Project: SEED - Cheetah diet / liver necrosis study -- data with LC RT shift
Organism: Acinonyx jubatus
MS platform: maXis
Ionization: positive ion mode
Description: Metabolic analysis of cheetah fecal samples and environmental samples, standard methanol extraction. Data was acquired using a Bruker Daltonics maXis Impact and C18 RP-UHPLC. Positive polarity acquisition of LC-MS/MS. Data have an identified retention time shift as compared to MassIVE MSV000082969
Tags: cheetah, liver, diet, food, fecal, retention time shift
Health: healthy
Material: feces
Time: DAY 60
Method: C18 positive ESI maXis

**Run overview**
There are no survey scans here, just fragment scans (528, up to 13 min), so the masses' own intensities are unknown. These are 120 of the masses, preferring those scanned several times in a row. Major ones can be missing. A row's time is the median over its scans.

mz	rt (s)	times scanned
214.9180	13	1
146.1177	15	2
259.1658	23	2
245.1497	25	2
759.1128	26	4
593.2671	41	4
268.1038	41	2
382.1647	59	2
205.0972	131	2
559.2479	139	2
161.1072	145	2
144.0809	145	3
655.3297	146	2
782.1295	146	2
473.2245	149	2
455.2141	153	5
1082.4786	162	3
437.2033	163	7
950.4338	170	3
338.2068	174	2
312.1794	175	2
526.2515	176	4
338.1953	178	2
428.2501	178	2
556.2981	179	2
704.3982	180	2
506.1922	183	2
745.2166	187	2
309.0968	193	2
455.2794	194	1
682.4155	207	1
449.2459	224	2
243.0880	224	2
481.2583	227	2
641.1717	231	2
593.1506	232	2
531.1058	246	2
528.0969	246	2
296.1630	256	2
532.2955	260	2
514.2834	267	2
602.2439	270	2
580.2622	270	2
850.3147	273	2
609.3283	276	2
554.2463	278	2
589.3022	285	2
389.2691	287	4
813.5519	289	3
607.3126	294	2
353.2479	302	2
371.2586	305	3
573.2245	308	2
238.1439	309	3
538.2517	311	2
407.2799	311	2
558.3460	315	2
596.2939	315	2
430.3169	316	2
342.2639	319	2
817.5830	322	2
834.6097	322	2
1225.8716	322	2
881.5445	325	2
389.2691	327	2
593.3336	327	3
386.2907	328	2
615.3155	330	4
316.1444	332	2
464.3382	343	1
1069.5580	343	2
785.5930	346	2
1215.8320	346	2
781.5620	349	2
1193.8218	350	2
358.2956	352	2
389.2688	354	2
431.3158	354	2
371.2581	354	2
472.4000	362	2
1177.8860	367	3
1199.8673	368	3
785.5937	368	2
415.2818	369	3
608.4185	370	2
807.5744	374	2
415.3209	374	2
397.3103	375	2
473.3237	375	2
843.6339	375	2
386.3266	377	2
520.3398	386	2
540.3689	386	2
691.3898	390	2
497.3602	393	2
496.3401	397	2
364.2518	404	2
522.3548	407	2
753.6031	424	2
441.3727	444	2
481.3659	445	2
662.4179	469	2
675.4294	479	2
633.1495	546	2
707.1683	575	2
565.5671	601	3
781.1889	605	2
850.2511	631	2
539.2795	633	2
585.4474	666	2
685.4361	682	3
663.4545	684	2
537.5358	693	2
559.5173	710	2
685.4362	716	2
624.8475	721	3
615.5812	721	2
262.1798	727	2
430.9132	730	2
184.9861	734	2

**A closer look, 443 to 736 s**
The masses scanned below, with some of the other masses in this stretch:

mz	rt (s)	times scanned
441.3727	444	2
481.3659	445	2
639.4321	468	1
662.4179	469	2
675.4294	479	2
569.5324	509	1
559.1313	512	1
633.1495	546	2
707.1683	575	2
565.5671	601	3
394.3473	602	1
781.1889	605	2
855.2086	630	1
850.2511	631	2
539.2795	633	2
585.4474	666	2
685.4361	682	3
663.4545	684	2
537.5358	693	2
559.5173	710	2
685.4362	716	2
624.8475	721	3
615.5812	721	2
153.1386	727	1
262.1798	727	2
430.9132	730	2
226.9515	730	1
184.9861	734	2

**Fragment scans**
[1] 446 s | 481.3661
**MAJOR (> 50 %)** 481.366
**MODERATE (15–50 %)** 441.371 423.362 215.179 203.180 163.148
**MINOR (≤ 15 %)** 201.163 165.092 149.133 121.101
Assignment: Ion C30H50NaO3+, likely [M+Na]+ of C30H50O3; structure open.
Peak formulas, by exact mass:
  m/z 481.366 precursor
  m/z 215.179 C16H23+
  m/z 203.180 C15H23+
  m/z 201.163 C15H21+
  m/z 165.092 C10H13O2+
  m/z 163.148 C12H19+
  m/z 149.133 C11H17+
  m/z 121.101 C9H13+

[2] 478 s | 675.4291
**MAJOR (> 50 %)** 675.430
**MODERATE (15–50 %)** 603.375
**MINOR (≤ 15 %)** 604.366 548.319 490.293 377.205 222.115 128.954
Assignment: The ion is C34H60N4NaO8+. This scan alone may not settle the call.

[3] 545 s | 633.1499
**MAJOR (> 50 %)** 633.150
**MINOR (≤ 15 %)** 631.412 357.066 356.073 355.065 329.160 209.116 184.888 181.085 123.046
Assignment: Likely siloxane background ion. This scan alone may not settle the call.

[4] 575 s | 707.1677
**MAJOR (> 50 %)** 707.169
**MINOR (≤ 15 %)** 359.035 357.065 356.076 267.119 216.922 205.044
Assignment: Likely siloxane background ion. This scan alone may not settle the call.

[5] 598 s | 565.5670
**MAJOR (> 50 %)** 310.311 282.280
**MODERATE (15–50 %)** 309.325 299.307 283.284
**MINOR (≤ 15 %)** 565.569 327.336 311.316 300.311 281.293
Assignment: Ion formula probably C36H73N2O2+. The call may need more than this one scan.
Peak formulas, by exact mass:
  m/z 565.569 precursor
  m/z 327.336 C20H43N2O+
  m/z 310.311 C20H40NO+
  m/z 299.307 C18H39N2O+
  m/z 282.280 C18H36NO+
Possible structures for C36H72N2O2 [M+H]+ (probability):
  11% N-[2-(hexadecanoylamino)ethyl]octadecanamide, CCCCCCCCCCCCCCCCCC(=O)NCCNC(=O)CCCCCCCCCCCCCCC
  5% CCCCCCCCCCCCCCCC(=O)NCCN(CC)C(=O)CCCCCCCCCCCCCCC (in silico)
  84% other

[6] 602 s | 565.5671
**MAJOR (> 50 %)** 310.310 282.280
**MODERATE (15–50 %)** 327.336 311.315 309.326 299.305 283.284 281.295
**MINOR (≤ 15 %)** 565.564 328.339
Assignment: Ion formula probably C36H73N2O2+. The call may need more than this one scan.
Peak formulas, by exact mass:
  m/z 565.564 precursor
  m/z 310.310 C20H40NO+
  m/z 309.326 C20H41N2+
  m/z 299.305 C18H39N2O+
  m/z 282.280 C18H36NO+
  m/z 281.295 C18H37N2+
Possible structures for C36H72N2O2 [M+H]+ (probability):
  11% N-[2-(hexadecanoylamino)ethyl]octadecanamide, CCCCCCCCCCCCCCCCCC(=O)NCCNC(=O)CCCCCCCCCCCCCCC
  5% CCCCCCCCCCCCCCCC(=O)NCCN(CC)C(=O)CCCCCCCCCCCCCCC (in silico)
  84% other

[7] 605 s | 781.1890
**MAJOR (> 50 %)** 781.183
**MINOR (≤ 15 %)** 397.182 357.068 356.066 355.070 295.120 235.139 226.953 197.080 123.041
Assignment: Likely siloxane background ion. This scan alone may not settle the call.

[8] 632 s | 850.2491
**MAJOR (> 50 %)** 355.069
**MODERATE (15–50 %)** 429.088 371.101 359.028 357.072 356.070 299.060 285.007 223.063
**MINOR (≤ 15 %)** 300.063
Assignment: Likely siloxane background ion.

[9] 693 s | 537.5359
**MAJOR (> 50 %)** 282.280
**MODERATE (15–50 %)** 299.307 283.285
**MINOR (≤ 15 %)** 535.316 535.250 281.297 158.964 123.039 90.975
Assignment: Ion C34H69N2O2+, likely [M+H]+ of C34H68N2O2; structure open. This scan alone may not settle the call.
Peak formulas, by exact mass:
  m/z 282.280 C18H36NO+
Possible structures for C34H68N2O2 [M+H]+ (probability):
  32% N-[2-(hexadecanoylamino)ethyl]hexadecanamide, CCCCCCCCCCCCCCCC(=O)NCCNC(=O)CCCCCCCCCCCCCCC
  5% 2-hexyl-N-[2-(2-hexyldecanoylamino)ethyl]decanamide, CCCCCCCCC(CCCCCC)C(=O)NCCNC(=O)C(CCCCCC)CCCCCCCC
  63% other

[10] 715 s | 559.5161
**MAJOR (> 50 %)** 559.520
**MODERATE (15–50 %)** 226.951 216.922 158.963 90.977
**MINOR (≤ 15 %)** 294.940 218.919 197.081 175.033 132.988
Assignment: Likely inorganic or metal-containing ion.

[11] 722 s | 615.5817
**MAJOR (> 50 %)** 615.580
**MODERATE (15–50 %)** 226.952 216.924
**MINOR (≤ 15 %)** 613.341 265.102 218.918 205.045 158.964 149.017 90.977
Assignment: Likely inorganic or metal-containing ion.

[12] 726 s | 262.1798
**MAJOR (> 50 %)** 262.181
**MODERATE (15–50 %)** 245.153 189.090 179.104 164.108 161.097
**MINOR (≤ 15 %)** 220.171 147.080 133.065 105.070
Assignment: The ion is C16H24NO2+. This scan alone may not settle the call.

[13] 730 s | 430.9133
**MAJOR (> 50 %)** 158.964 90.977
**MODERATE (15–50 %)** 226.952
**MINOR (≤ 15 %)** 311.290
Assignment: Likely salt cluster ion.

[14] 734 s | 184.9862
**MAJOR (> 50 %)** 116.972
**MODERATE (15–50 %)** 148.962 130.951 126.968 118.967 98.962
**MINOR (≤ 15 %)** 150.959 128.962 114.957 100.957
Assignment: Likely inorganic or metal-containing ion.

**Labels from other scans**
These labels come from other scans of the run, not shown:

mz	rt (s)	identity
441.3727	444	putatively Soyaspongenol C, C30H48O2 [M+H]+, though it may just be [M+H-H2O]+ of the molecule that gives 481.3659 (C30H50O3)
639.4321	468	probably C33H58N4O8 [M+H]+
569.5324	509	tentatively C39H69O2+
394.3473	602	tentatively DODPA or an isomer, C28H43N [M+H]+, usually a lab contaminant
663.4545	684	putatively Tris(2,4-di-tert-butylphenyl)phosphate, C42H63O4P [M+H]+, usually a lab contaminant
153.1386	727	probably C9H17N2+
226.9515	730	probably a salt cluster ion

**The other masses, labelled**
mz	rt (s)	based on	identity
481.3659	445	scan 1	probably C30H50O3 [M+Na]+
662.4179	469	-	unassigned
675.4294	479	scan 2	probably C34H60N4NaO8+
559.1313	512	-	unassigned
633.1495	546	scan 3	probably a siloxane background ion
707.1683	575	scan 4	probably a siloxane background ion
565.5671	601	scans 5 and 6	tentatively C36H73N2O2+
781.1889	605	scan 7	probably a siloxane background ion
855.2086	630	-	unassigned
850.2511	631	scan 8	probably a siloxane background ion
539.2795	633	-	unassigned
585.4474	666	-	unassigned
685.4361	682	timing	probably [M+Na]+ of the molecule that gives 663.4545 (putatively Tris(2,4-di-tert-butylphenyl)phosphate), usually a lab contaminant
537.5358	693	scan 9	probably C34H68N2O2 [M+H]+
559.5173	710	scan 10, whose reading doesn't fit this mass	unassigned
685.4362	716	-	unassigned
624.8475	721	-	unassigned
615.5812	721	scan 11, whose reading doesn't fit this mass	unassigned
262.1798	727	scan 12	probably C16H24NO2+
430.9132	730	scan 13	probably a salt cluster ion
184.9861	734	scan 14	probably an inorganic or metal-containing ion

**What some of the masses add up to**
- At 684 s, 2 masses probably come from one molecule, putatively Tris(2,4-di-tert-butylphenyl)phosphate (C42H63O4P), usually a lab contaminant: 663.4545 [M+H]+ and 685.4361 [M+Na]+.